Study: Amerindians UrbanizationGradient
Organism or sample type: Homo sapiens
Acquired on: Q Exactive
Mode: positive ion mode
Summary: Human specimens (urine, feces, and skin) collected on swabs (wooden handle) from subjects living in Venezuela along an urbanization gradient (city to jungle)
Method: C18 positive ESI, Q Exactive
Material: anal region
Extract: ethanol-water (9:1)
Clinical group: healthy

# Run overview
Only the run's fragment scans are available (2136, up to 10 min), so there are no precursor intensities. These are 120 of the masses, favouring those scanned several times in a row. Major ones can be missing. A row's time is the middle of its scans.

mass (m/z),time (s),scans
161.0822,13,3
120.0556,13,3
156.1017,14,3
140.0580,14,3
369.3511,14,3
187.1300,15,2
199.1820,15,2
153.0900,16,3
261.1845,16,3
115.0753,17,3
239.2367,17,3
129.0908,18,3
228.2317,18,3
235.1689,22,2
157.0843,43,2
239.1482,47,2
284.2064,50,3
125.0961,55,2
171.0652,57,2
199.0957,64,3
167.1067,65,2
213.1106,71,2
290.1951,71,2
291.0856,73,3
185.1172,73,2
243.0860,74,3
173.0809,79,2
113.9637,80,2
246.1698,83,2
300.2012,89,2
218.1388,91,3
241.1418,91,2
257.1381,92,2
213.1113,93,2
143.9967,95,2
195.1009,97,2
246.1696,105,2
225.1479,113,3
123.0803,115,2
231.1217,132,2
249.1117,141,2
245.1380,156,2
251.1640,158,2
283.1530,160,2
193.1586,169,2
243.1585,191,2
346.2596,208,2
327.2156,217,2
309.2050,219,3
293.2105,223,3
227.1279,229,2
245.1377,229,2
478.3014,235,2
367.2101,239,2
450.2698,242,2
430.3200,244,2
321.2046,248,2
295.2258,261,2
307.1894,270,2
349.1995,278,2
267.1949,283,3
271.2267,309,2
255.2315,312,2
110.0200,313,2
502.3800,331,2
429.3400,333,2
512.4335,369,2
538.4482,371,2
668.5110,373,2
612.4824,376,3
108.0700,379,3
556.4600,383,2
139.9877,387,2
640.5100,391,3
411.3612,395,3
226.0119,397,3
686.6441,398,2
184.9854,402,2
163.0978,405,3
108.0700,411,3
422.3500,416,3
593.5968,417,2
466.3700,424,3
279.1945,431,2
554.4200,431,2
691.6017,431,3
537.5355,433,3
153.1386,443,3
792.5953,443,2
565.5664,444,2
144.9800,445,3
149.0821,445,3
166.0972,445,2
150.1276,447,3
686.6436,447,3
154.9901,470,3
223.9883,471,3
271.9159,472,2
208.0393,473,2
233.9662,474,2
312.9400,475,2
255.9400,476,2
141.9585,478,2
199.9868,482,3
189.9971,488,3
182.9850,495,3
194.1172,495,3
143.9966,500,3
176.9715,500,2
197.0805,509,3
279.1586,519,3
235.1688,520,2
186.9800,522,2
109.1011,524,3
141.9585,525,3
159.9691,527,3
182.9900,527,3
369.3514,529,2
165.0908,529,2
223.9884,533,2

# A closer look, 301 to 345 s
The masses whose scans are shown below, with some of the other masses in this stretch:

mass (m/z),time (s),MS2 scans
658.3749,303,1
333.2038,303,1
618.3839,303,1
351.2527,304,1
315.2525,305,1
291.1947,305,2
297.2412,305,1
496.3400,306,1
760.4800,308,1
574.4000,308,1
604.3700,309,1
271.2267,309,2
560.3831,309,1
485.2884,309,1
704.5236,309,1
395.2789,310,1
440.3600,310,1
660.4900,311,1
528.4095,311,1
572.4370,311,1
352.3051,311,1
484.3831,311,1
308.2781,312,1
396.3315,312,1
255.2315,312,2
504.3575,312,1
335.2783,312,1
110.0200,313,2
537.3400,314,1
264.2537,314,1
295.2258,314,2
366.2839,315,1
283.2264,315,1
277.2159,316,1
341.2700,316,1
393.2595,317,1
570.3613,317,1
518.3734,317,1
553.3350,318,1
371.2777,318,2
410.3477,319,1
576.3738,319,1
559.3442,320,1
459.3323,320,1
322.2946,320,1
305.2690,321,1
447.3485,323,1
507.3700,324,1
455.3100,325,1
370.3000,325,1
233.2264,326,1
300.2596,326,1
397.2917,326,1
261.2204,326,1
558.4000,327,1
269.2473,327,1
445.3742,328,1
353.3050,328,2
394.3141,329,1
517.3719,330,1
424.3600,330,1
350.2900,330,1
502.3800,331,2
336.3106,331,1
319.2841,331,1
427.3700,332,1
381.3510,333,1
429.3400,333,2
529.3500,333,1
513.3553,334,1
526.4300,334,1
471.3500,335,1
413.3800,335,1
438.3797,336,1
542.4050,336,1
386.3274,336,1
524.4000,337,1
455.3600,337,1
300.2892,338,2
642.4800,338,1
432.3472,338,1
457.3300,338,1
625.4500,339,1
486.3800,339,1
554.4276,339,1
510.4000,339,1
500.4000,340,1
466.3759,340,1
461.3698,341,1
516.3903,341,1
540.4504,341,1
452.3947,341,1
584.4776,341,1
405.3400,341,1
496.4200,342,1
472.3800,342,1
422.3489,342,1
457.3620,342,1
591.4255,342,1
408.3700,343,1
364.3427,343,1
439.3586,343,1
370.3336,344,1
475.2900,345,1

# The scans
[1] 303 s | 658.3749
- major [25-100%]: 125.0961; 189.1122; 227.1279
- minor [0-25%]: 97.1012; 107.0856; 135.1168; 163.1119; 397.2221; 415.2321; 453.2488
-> Best ion formula, uncertain: C33H56NO12+. Another ion of the same compound would help confirm this.
Peak formulas, by exact mass:
- m/z 453.2488 C24H37O8+
- m/z 415.2321 C21H35O8+
- m/z 397.2221 C21H33O7+
- m/z 227.1279 C12H19O4+
- m/z 189.1122 C9H17O4+
- m/z 163.1119 C11H15O+
- m/z 135.1168 C10H15+
- m/z 107.0856 C8H11+
- m/z 97.1012 C7H13+

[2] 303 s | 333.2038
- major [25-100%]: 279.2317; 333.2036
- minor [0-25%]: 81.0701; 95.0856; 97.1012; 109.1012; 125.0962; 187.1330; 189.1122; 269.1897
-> Low-mass fragments fit 109.1012 C8H13+, 97.1012 C7H13+, 95.0856 C7H11+, 81.0701 C6H9+.

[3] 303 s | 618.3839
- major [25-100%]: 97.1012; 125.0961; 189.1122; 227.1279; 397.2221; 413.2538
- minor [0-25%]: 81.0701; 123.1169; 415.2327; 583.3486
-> Best ion formula, uncertain: C31H56NO11+.
Peak formulas, by exact mass:
- m/z 583.3486 C31H51O10+ (loss of H2O + NH3)
- m/z 415.2327 C21H35O8+
- m/z 413.2538 C22H37O7+
- m/z 397.2221 C21H33O7+
- m/z 227.1279 C12H19O4+
- m/z 189.1122 C9H17O4+
- m/z 123.1169 C9H15+
- m/z 97.1012 C7H13+
- m/z 81.0701 C6H9+

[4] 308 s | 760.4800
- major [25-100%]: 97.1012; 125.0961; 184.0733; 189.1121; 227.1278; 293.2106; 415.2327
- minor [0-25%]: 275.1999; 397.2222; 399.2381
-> Low-mass fragments fit 97.1012 C7H13+.

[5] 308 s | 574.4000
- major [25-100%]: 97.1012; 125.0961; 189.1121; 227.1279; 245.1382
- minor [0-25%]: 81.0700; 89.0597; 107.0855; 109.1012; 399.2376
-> Low-mass fragments fit 109.1012 C8H13+, 107.0855 C8H11+, 97.1012 C7H13+, 89.0597 C4H9O2+, 81.0700 C6H9+.

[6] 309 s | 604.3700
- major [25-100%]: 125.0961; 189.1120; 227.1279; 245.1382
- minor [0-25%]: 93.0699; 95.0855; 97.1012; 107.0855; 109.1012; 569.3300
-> Best ion formula, uncertain: C30H54NO11+.
Peak formulas, by exact mass:
- m/z 569.3300 C30H49O10+ (loss of H2O + NH3)
- m/z 245.1382 C12H21O5+
- m/z 227.1279 C12H19O4+
- m/z 189.1120 C9H17O4+
- m/z 109.1012 C8H13+
- m/z 107.0855 C8H11+
- m/z 97.1012 C7H13+
- m/z 95.0855 C7H11+
- m/z 93.0699 C7H9+

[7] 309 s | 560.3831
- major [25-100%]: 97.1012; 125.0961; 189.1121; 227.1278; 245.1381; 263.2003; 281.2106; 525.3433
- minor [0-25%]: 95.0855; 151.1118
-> Low-mass fragments fit 151.1118 C10H15O+, 97.1012 C7H13+, 95.0855 C7H11+.

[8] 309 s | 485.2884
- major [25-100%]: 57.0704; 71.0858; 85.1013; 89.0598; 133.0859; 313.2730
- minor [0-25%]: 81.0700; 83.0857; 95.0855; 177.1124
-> A weak lead: LPG 16:0, C22H45O9P, [M+H]+. A better scan would help confirm this.
Peak formulas, by exact mass:
- m/z 313.2730 C19H37O3+ (loss of C3H9O6P)
- m/z 177.1124 C8H17O4+
- m/z 95.0855 C7H11+
- m/z 89.0598 C4H9O2+
- m/z 85.1013 C6H13+
- m/z 83.0857 C6H11+
- m/z 81.0700 C6H9+
- m/z 71.0858 C5H11+
- m/z 57.0704 C4H9+

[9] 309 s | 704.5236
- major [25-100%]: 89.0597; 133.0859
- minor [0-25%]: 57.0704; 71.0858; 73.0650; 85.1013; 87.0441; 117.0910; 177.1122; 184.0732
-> Tentative formulas, best first: C38H75NO8P+, score 0.54. Top candidate: [M+H]+ of C38H74NO8P. Assuming C38H75NO8P+: peaks explained: 184.0732 C5H15NO4P+, 117.0910 C6H13O2+, 87.0441 C4H7O2+, 85.1013 C6H13+, 73.0650 C4H9O+, 71.0858 C5H11+, 57.0704 C4H9+.

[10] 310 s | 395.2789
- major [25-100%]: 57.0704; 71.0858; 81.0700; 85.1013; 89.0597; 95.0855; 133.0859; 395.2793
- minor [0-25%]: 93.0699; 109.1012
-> The ion is C23H39O5+. A better scan would help confirm this.
Peak formulas, by exact mass:
- m/z 395.2793 C23H39O5+ (precursor)
- m/z 109.1012 C8H13+
- m/z 95.0855 C7H11+
- m/z 93.0699 C7H9+
- m/z 85.1013 C6H13+
- m/z 81.0700 C6H9+
- m/z 71.0858 C5H11+
- m/z 57.0704 C4H9+

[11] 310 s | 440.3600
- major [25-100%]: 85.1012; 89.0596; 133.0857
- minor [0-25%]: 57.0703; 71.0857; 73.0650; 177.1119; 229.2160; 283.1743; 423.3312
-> [M+NH4]+ of C22H46O7; a weak lead is CCCCCCCCCCOCCOCCOCCOCCOCCOCCO or something close to it. Class: Organooxygen compounds.
Peak formulas, by exact mass:
- m/z 423.3312 C22H47O7+ (loss of NH3)
- m/z 283.1743 C12H27O7+ (loss of C10H23N)
- m/z 229.2160 C14H29O2+
- m/z 177.1119 C8H17O4+
- m/z 89.0596 C4H9O2+
- m/z 85.1012 C6H13+
- m/z 73.0650 C4H9O+
- m/z 71.0857 C5H11+
- m/z 57.0703 C4H9+

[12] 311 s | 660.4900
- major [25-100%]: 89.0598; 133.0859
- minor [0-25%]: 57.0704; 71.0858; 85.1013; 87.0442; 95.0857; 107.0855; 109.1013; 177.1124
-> [M+NH4]+ of C32H66O12; a weak lead is CCCCCCCCCCOCCOCCOCCOCCOCCOCCOCCOCCOCCOCCOCCO or something close to it. Class: Organooxygen compounds.
Peak formulas, by exact mass:
- m/z 177.1124 C8H17O4+
- m/z 109.1013 C8H13+
- m/z 107.0855 C8H11+
- m/z 95.0857 C7H11+
- m/z 89.0598 C4H9O2+
- m/z 87.0442 C4H7O2+
- m/z 85.1013 C6H13+
- m/z 71.0858 C5H11+
- m/z 57.0704 C4H9+

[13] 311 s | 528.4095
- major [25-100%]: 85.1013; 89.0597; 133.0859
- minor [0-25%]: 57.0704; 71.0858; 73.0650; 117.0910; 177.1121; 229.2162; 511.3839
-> [M+NH4]+ of C26H54O9; probably CCCCCCCCCCOCCOCCOCCOCCOCCOCCOCCOCCO or a near isomer. Class: Organooxygen compounds.
Peak formulas, by exact mass:
- m/z 511.3839 C26H55O9+ (loss of NH3)
- m/z 229.2162 C14H29O2+
- m/z 177.1121 C8H17O4+
- m/z 117.0910 C6H13O2+
- m/z 89.0597 C4H9O2+
- m/z 85.1013 C6H13+
- m/z 73.0650 C4H9O+
- m/z 71.0858 C5H11+
- m/z 57.0704 C4H9+

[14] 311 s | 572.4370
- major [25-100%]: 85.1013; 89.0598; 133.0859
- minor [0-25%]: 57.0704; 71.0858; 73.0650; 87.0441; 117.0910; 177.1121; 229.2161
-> [M+NH4]+ of C28H58O10; a weak lead is CCCCCCCCCCOCCOCCOCCOCCOCCOCCOCCOCCOCCO or something close to it. Class: Organooxygen compounds.
Peak formulas, by exact mass:
- m/z 229.2161 C14H29O2+
- m/z 177.1121 C8H17O4+
- m/z 117.0910 C6H13O2+
- m/z 89.0598 C4H9O2+
- m/z 87.0441 C4H7O2+
- m/z 85.1013 C6H13+
- m/z 73.0650 C4H9O+
- m/z 71.0858 C5H11+
- m/z 57.0704 C4H9+

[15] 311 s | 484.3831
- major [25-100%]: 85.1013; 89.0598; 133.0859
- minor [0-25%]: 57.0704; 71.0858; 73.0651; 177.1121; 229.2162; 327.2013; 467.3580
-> [M+NH4]+ of C24H50O8; a weak lead is CCCCCCCCCCOCCOCCOCCOCCOCCOCCOCCO or something close to it. Class: Organooxygen compounds.
Peak formulas, by exact mass:
- m/z 467.3580 C24H51O8+ (loss of NH3)
- m/z 327.2013 C14H31O8+ (loss of C10H23N)
- m/z 229.2162 C14H29O2+
- m/z 177.1121 C8H17O4+
- m/z 89.0598 C4H9O2+
- m/z 85.1013 C6H13+
- m/z 73.0651 C4H9O+
- m/z 71.0858 C5H11+
- m/z 57.0704 C4H9+

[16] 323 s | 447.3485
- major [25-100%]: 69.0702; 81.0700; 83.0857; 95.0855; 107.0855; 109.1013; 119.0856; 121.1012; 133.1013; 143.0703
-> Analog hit: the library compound | CC(C(O)C=CC(C)(C)O)C1CCC2(C)C3C(=O)C=C4C(CCC(O)C4(C)C)C3(C)CCC12C | [M+H]+ | delta -26.0157 | -C2H2. Formula C28H46O4, [M+H]+. The formula is firmer than the structure.
Peak formulas, by exact mass:
- m/z 119.0856 C9H11+
- m/z 109.1013 C8H13+
- m/z 107.0855 C8H11+
- m/z 95.0855 C7H11+
- m/z 83.0857 C6H11+
- m/z 81.0700 C6H9+
- m/z 69.0702 C5H9+

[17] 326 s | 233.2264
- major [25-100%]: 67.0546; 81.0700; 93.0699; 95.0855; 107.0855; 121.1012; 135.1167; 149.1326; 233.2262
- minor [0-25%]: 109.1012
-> The ion is C17H29+.
Peak formulas, by exact mass:
- m/z 233.2262 C17H29+ (precursor)
- m/z 149.1326 C11H17+ (loss of C6H12)
- m/z 135.1167 C10H15+ (loss of C7H14)
- m/z 109.1012 C8H13+ (loss of C9H16)
- m/z 107.0855 C8H11+ (loss of C9H18)
- m/z 95.0855 C7H11+ (loss of C10H18)
- m/z 93.0699 C7H9+ (loss of C10H20)
- m/z 81.0700 C6H9+ (loss of C11H20)
- m/z 67.0546 C5H7+ (loss of C12H22)

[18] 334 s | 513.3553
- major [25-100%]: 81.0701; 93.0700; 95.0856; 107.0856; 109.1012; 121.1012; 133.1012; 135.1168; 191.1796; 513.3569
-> Formula C32H48O5, ion [M+H]+. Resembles AKBA (CC(=O)OC1CCC2(C)C(CCC3(C)C2C(=O)C=C2C4C(C)C(C)CCC4(C)CCC23C)C1(C)C(=O)O) but not peak for peak; possibly an isomer. (Lipids and lipid-like molecules / Prenol lipids).
Peak formulas, by exact mass:
- m/z 513.3569 C32H49O5+ (precursor)
- m/z 191.1796 C14H23+
- m/z 135.1168 C10H15+
- m/z 109.1012 C8H13+
- m/z 107.0856 C8H11+
- m/z 95.0856 C7H11+
- m/z 93.0700 C7H9+
- m/z 81.0701 C6H9+

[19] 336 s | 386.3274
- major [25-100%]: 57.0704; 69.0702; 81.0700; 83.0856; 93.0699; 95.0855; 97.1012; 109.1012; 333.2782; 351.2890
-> The ion is C22H44NO4+.
Peak formulas, by exact mass:
- m/z 351.2890 C22H39O3+ (loss of H2O + NH3)
- m/z 333.2782 C22H37O2+ (loss of 2 H2O + NH3)
- m/z 109.1012 C8H13+
- m/z 97.1012 C7H13+
- m/z 95.0855 C7H11+
- m/z 93.0699 C7H9+
- m/z 83.0856 C6H11+
- m/z 81.0700 C6H9+
- m/z 69.0702 C5H9+
- m/z 57.0704 C4H9+

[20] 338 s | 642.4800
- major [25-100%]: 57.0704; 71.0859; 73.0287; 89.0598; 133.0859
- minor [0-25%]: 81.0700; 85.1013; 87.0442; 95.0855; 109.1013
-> Likely formula C32H64O11 ([M+NH4]+, ion C32H68NO11+). A better scan would help confirm this.
Peak formulas, by exact mass:
- m/z 109.1013 C8H13+
- m/z 95.0855 C7H11+
- m/z 89.0598 C4H9O2+
- m/z 87.0442 C4H7O2+
- m/z 85.1013 C6H13+
- m/z 81.0700 C6H9+
- m/z 73.0287 C3H5O2+
- m/z 71.0859 C5H11+
- m/z 57.0704 C4H9+
Structure candidates for C32H64O11 [M+NH4]+, most likely first:
- CCCCCCCCCCCCCOCCOCCOCCOCCOCCOCCOCCOCCOCCOC=O (in silico), p=0.12
- CCCCCCCCCCCCCOCCOCCOCCOCCOCCOCCOCCOCCOCCC(=O)O, p=0.04
- none of these, p=0.84

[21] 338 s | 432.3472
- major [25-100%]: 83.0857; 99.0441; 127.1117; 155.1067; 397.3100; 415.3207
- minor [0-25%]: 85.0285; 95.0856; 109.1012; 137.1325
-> Best ion formula, uncertain: C27H46NO3+. Another ion of the same compound would help confirm this.
Peak formulas, by exact mass:
- m/z 415.3207 C27H43O3+ (loss of NH3)
- m/z 397.3100 C27H41O2+ (loss of H2O + NH3)
- m/z 155.1067 C9H15O2+
- m/z 137.1325 C10H17+
- m/z 127.1117 C8H15O+
- m/z 109.1012 C8H13+
- m/z 99.0441 C5H7O2+
- m/z 95.0856 C7H11+
- m/z 85.0285 C4H5O2+
- m/z 83.0857 C6H11+

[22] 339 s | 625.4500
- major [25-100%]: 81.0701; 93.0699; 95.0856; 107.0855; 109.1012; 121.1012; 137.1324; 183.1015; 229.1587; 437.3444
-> Best ion formula, uncertain: C32H65O11+. Another ion of the same compound would help confirm this.
Peak formulas, by exact mass:
- m/z 229.1587 C16H21O+
- m/z 183.1015 C10H15O3+
- m/z 137.1324 C10H17+
- m/z 109.1012 C8H13+
- m/z 107.0855 C8H11+
- m/z 95.0856 C7H11+
- m/z 93.0699 C7H9+
- m/z 81.0701 C6H9+

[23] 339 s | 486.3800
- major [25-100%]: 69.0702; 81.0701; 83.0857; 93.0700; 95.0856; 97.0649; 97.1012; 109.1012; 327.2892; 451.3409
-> Best ion formula, uncertain: C27H52NO6+.
Peak formulas, by exact mass:
- m/z 451.3409 C27H47O5+ (loss of H2O + NH3)
- m/z 327.2892 C20H39O3+ (loss of C7H13NO3)
- m/z 109.1012 C8H13+
- m/z 97.1012 C7H13+
- m/z 97.0649 C6H9O+
- m/z 95.0856 C7H11+
- m/z 93.0700 C7H9+
- m/z 83.0857 C6H11+
- m/z 81.0701 C6H9+
- m/z 69.0702 C5H9+

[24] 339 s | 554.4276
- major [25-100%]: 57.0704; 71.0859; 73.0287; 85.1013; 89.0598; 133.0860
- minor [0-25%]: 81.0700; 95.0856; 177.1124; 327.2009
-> Likely formula C28H56O9 ([M+NH4]+, ion C28H60NO9+). A better scan would help confirm this.
Peak formulas, by exact mass:
- m/z 327.2009 C14H31O8+
- m/z 177.1124 C8H17O4+
- m/z 95.0856 C7H11+
- m/z 89.0598 C4H9O2+
- m/z 85.1013 C6H13+
- m/z 81.0700 C6H9+
- m/z 73.0287 C3H5O2+
- m/z 71.0859 C5H11+
- m/z 57.0704 C4H9+
Structure candidates for C28H56O9 [M+NH4]+, most likely first:
- CCCCCCCCCCCCCC(=O)OCCOCCOCCOCCOCCOCCOCCO, p=0.21
- none of these, p=0.79

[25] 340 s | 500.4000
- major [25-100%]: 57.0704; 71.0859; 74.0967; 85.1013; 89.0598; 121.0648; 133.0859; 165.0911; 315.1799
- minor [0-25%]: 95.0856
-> Low-mass fragments fit 95.0856 C7H11+, 89.0598 C4H9O2+, 85.1013 C6H13+, 74.0967 C4H12N+, 71.0859 C5H11+, 57.0704 C4H9+.

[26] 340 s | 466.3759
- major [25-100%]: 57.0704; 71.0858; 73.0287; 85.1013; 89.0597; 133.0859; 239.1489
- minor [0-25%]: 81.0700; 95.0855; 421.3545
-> Best ion formula, uncertain: C24H52NO7+. A better scan would help confirm this.
Peak formulas, by exact mass:
- m/z 421.3545 C23H49O6+ (loss of CH3NO)
- m/z 239.1489 C10H23O6+
- m/z 95.0855 C7H11+
- m/z 85.1013 C6H13+
- m/z 81.0700 C6H9+
- m/z 73.0287 C3H5O2+
- m/z 71.0858 C5H11+
- m/z 57.0704 C4H9+
Structure candidates for C24H48O7 [M+NH4]+, most likely first:
- CCCCCCCCCCCCCC(=O)OCCOCCOCCOCCOCCO, p=0.04
- CCCCCCCCCCCCCOCCOCCOCCOCCOCCOC=O (in silico), p=0.04
- CCCCCCCCCCCCOCCOCCOCCOCCOCCOC(C)=O, p=0.03
- none of these, p=0.89

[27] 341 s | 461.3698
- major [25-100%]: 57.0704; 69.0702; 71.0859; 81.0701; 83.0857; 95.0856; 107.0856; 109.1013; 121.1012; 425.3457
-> Low-mass fragments fit 109.1013 C8H13+, 107.0856 C8H11+, 95.0856 C7H11+, 83.0857 C6H11+, 81.0701 C6H9+, 71.0859 C5H11+, 69.0702 C5H9+, 57.0704 C4H9+.

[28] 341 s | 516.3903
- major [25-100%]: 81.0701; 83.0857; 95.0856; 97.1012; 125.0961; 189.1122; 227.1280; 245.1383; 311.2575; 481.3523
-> Best ion formula, uncertain: C28H54NO7+.
Peak formulas, by exact mass:
- m/z 481.3523 C28H49O6+ (loss of H2O + NH3)
- m/z 311.2575 C19H35O3+
- m/z 245.1383 C12H21O5+
- m/z 227.1280 C12H19O4+
- m/z 189.1122 C9H17O4+
- m/z 97.1012 C7H13+
- m/z 95.0856 C7H11+
- m/z 83.0857 C6H11+
- m/z 81.0701 C6H9+

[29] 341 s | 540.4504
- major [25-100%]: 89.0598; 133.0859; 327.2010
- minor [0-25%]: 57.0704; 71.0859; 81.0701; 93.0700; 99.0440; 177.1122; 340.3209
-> [M+NH4]+ of C28H58O8; a weak lead is CCCCCCCCCCCCCCOCCOCCOCCOCCOCCOCCOCCO or something close to it. Class: Organooxygen compounds.
Peak formulas, by exact mass:
- m/z 327.2010 C14H31O8+
- m/z 99.0440 C5H7O2+
- m/z 93.0700 C7H9+
- m/z 81.0701 C6H9+
- m/z 71.0859 C5H11+
- m/z 57.0704 C4H9+

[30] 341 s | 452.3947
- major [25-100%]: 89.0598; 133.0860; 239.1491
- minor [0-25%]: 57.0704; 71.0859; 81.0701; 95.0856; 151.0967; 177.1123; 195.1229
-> [M+NH4]+ of C24H50O6; probably CCCCCCCCCCCCCCOCCOCCOCCOCCOCCO or a near isomer. Class: Organooxygen compounds.
Peak formulas, by exact mass:
- m/z 239.1491 C10H23O6+
- m/z 195.1229 C8H19O5+
- m/z 151.0967 C6H15O4+
- m/z 95.0856 C7H11+
- m/z 81.0701 C6H9+
- m/z 71.0859 C5H11+
- m/z 57.0704 C4H9+

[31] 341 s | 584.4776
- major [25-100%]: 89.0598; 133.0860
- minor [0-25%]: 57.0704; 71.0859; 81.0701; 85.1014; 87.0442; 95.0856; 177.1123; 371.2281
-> Low-mass fragments fit 95.0856 C7H11+, 89.0598 C4H9O2+, 87.0442 C4H7O2+, 85.1014 C6H13+, 81.0701 C6H9+, 71.0859 C5H11+, 57.0704 C4H9+.

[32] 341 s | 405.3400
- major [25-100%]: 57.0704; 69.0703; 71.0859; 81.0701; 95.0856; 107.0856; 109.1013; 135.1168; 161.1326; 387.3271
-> Low-mass fragments fit 161.1326 C12H17+, 135.1168 C10H15+, 109.1013 C8H13+, 107.0856 C8H11+, 95.0856 C7H11+, 81.0701 C6H9+, 71.0859 C5H11+, 69.0703 C5H9+, 57.0704 C4H9+. Tentative formulas, best first: C23H49O3S+, score 0.30.

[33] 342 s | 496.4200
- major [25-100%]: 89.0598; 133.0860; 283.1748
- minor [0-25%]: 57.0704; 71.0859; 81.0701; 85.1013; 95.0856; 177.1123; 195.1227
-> Best ion formula, uncertain: C26H58NO7+.
Peak formulas, by exact mass:
- m/z 283.1748 C12H27O7+
- m/z 95.0856 C7H11+
- m/z 85.1013 C6H13+
- m/z 81.0701 C6H9+
- m/z 71.0859 C5H11+
- m/z 57.0704 C4H9+
Structure candidates for C26H54O7 [M+NH4]+, most likely first:
- 3,6,9,12,15,18-Hexaoxadotriacontan-1-ol, CCCCCCCCCCCCCCOCCOCCOCCOCCOCCOCCO, p=0.41
- none of these, p=0.59

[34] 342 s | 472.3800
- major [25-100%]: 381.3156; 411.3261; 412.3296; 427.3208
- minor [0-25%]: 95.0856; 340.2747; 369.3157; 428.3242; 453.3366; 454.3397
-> Best ion formula, uncertain: C30H50NO3+.
Peak formulas, by exact mass:
- m/z 427.3208 C28H43O3+ (loss of C2H7N)
- m/z 411.3261 C28H43O2+ (loss of C2H7NO)
- m/z 381.3156 C27H41O+ (loss of C3H9NO2)
- m/z 369.3157 C26H41O+ (loss of C4H9NO2)
- m/z 340.2747 C24H36O+•
- m/z 95.0856 C7H11+

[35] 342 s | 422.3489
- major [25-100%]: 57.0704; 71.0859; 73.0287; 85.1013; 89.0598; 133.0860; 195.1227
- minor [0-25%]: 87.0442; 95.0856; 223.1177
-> Likely formula C22H44O6 ([M+NH4]+, ion C22H48NO6+). Class: Carboxylic acids and derivatives. A better scan would help confirm this.
Peak formulas, by exact mass:
- m/z 223.1177 C9H19O6+ (loss of C13H29N)
- m/z 195.1227 C8H19O5+
- m/z 95.0856 C7H11+
- m/z 87.0442 C4H7O2+
- m/z 85.1013 C6H13+
- m/z 73.0287 C3H5O2+
- m/z 71.0859 C5H11+
- m/z 57.0704 C4H9+
Structure candidates for C22H44O6 [M+NH4]+, most likely first:
- CCCCCCCCCCCCCOCCOCCOCCOCCOC=O (in silico), p=0.16
- none of these, p=0.84

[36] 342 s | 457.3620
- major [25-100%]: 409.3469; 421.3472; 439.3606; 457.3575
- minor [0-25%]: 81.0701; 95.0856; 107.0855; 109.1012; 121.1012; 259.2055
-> Low-mass fragments fit 109.1012 C8H13+, 107.0855 C8H11+, 95.0856 C7H11+, 81.0701 C6H9+.

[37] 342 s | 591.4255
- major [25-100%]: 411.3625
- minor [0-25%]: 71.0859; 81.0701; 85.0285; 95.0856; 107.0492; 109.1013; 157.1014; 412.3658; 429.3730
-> [M+H]+ of C35H58O7; a weak lead is CCC(CCC(C)C1CCC2C3C(=O)C=C4CC(OC5OC(CO)C(O)C(O)C5O)CCC4(C)C3CCC12C)C(C)C or something close to it. Class: Steroids and steroid derivatives.
Peak formulas, by exact mass:
- m/z 429.3730 C29H49O2+ (loss of C6H10O5)
- m/z 411.3625 C29H47O+ (loss of C6H12O6)
- m/z 81.0701 C6H9+

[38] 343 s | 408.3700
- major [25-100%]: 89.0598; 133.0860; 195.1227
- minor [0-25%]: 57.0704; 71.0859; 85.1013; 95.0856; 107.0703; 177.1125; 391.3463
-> [M+NH4]+ of C22H46O5; a weak lead is 2-[2-[2-(2-tetradecoxyethoxy)ethoxy]ethoxy]ethanol, CCCCCCCCCCCCCCOCCOCCOCCOCCO or something close to it. Class: Organooxygen compounds.
Peak formulas, by exact mass:
- m/z 195.1227 C8H19O5+
- m/z 107.0703 C4H11O3+
- m/z 95.0856 C7H11+
- m/z 85.1013 C6H13+
- m/z 71.0859 C5H11+
- m/z 57.0704 C4H9+

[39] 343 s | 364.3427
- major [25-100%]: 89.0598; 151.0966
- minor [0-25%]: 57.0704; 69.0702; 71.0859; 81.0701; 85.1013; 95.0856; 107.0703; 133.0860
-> [M+NH4]+ of C20H42O4; a weak lead is 2-[2-(2-tetradecoxyethoxy)ethoxy]ethanol, CCCCCCCCCCCCCCOCCOCCOCCO or something close to it. Class: Organooxygen compounds.
Peak formulas, by exact mass:
- m/z 151.0966 C6H15O4+
- m/z 107.0703 C4H11O3+
- m/z 95.0856 C7H11+
- m/z 85.1013 C6H13+
- m/z 81.0701 C6H9+
- m/z 71.0859 C5H11+
- m/z 57.0704 C4H9+

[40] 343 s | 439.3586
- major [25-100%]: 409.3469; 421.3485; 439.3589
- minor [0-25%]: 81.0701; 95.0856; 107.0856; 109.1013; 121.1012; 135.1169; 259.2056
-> Best ion formula, uncertain: C30H47O2+. A better scan would help confirm this.
Peak formulas, by exact mass:
- m/z 439.3589 C30H47O2+ (precursor)
- m/z 421.3485 C30H45O+ (loss of H2O)
- m/z 409.3469 C29H45O+ (loss of CH2O)
- m/z 259.2056 C18H27O+ (loss of C12H20O)
- m/z 135.1169 C10H15+
- m/z 109.1013 C8H13+
- m/z 107.0856 C8H11+
- m/z 95.0856 C7H11+
- m/z 81.0701 C6H9+

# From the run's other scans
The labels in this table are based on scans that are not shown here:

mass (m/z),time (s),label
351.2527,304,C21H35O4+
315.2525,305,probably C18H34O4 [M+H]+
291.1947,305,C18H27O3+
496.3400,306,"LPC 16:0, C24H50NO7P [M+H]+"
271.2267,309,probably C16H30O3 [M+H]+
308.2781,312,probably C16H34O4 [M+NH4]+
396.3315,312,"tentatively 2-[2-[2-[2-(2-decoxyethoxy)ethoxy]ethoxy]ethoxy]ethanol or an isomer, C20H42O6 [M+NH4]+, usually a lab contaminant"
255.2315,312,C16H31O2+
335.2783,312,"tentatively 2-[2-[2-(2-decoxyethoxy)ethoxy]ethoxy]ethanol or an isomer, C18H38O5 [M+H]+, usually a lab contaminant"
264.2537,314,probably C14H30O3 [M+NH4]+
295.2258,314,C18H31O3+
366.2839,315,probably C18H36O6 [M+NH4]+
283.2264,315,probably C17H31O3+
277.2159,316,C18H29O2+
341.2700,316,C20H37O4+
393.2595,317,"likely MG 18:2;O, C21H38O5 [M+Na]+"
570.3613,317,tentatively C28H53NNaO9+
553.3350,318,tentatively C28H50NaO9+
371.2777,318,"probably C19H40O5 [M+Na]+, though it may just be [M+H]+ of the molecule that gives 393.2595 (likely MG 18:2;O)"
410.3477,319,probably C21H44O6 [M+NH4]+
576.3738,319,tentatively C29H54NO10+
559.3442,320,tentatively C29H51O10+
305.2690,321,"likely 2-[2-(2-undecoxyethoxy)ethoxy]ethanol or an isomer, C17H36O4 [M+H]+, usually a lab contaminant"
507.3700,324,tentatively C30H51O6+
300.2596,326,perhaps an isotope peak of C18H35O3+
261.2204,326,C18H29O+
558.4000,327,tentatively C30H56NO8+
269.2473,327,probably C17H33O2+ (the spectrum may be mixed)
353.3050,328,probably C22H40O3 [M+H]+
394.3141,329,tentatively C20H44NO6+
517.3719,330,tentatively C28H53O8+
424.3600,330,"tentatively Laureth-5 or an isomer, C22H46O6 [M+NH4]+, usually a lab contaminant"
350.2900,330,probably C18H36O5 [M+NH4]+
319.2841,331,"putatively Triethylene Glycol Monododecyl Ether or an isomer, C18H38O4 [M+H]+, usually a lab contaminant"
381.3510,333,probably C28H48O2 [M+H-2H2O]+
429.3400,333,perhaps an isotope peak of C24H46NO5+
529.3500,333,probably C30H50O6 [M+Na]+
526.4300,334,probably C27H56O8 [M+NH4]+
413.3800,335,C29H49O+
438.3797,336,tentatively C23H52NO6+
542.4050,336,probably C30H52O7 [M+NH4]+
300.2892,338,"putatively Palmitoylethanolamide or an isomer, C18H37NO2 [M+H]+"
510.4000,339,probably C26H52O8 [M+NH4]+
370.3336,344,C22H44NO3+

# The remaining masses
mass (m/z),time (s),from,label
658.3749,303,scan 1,tentatively C33H56NO12+
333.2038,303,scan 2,no label
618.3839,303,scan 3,tentatively C31H56NO11+
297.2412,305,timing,probably [M+H-H2O]+ of the molecule that gives 315.2525 (C18H34O4)
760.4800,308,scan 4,no label
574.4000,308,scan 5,no label
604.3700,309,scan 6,tentatively C30H54NO11+
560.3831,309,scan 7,no label
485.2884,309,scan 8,"tentatively LPG 16:0, C22H45O9P [M+H]+"
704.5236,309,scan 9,no label
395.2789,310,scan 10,probably C23H39O5+
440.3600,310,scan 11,"tentatively CCCCCCCCCCOCCOCCOCCOCCOCCOCCO or an isomer, C22H46O7 [M+NH4]+, usually a lab contaminant"
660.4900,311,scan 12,"tentatively CCCCCCCCCCOCCOCCOCCOCCOCCOCCOCCOCCOCCOCCOCCO or an isomer, C32H66O12 [M+NH4]+, usually a lab contaminant"
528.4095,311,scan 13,"likely CCCCCCCCCCOCCOCCOCCOCCOCCOCCOCCOCCO or an isomer, C26H54O9 [M+NH4]+, usually a lab contaminant"
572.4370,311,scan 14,"tentatively CCCCCCCCCCOCCOCCOCCOCCOCCOCCOCCOCCOCCO or an isomer, C28H58O10 [M+NH4]+, usually a lab contaminant"
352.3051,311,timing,"probably [M+NH4]+ of the molecule that gives 335.2783 (C18H38O5), usually a lab contaminant"
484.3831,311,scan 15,"tentatively CCCCCCCCCCOCCOCCOCCOCCOCCOCCOCCO or an isomer, C24H50O8 [M+NH4]+, usually a lab contaminant"
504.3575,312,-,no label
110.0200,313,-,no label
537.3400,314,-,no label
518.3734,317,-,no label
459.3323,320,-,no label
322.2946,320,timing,"probably [M+NH4]+ of the molecule that gives 305.2690 (likely 2-[2-(2-undecoxyethoxy)ethoxy]ethanol or an isomer), usually a lab contaminant"
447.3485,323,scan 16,probably C28H46O4 [M+H]+
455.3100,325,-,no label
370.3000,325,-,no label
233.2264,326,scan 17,C17H29+
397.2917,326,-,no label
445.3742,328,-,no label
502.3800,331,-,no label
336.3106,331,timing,"probably [M+NH4]+ of the molecule that gives 319.2841 (putatively Triethylene Glycol Monododecyl Ether or an isomer), usually a lab contaminant"
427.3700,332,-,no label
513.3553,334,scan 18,"tentatively AKBA or an isomer, C32H48O5 [M+H]+"
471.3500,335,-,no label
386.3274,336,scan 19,C22H44NO4+
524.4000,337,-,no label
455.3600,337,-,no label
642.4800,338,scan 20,probably C32H64O11 [M+NH4]+
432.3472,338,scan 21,tentatively C27H46NO3+
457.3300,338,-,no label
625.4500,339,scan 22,tentatively C32H65O11+
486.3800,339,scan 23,tentatively C27H52NO6+
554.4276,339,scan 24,probably C28H56O9 [M+NH4]+
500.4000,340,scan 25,no label
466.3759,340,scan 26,tentatively C24H52NO7+
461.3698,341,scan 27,no label
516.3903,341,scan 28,tentatively C28H54NO7+
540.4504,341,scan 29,"tentatively CCCCCCCCCCCCCCOCCOCCOCCOCCOCCOCCOCCO or an isomer, C28H58O8 [M+NH4]+, usually a lab contaminant"
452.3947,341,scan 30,"likely CCCCCCCCCCCCCCOCCOCCOCCOCCOCCO or an isomer, C24H50O6 [M+NH4]+, usually a lab contaminant"
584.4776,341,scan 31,no label
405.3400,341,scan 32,no label
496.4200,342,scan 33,tentatively C26H58NO7+
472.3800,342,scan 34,tentatively C30H50NO3+
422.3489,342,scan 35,probably C22H44O6 [M+NH4]+
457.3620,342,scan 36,no label
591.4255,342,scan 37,"tentatively CCC(CCC(C)C1CCC2C3C(=O)C=C4CC(OC5OC(CO)C(O)C(O)C5O)CCC4(C)C3CCC12C)C(C)C or an isomer, C35H58O7 [M+H]+"
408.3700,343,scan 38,"tentatively 2-[2-[2-(2-tetradecoxyethoxy)ethoxy]ethoxy]ethanol or an isomer, C22H46O5 [M+NH4]+, usually a lab contaminant"
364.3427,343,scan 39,"tentatively 2-[2-(2-tetradecoxyethoxy)ethoxy]ethanol or an isomer, C20H42O4 [M+NH4]+, usually a lab contaminant"
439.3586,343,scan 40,tentatively C30H47O2+
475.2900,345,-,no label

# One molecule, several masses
- At 305 s, 2 masses probably come from one molecule, C18H34O4: 315.2525 [M+H]+ and 297.2412 [M+H-H2O]+.
- At 312 s, 2 masses probably come from one molecule, tentatively 2-[2-[2-(2-decoxyethoxy)ethoxy]ethoxy]ethanol or an isomer (C18H38O5), usually a lab contaminant: 335.2783 [M+H]+ and 352.3051 [M+NH4]+.
- At 321 s, 2 masses probably come from one molecule, likely 2-[2-(2-undecoxyethoxy)ethoxy]ethanol or an isomer (C17H36O4), usually a lab contaminant: 305.2690 [M+H]+ and 322.2946 [M+NH4]+.
- At 331 s, 2 masses probably come from one molecule, putatively Triethylene Glycol Monododecyl Ether or an isomer (C18H38O4), usually a lab contaminant: 319.2841 [M+H]+ and 336.3106 [M+NH4]+.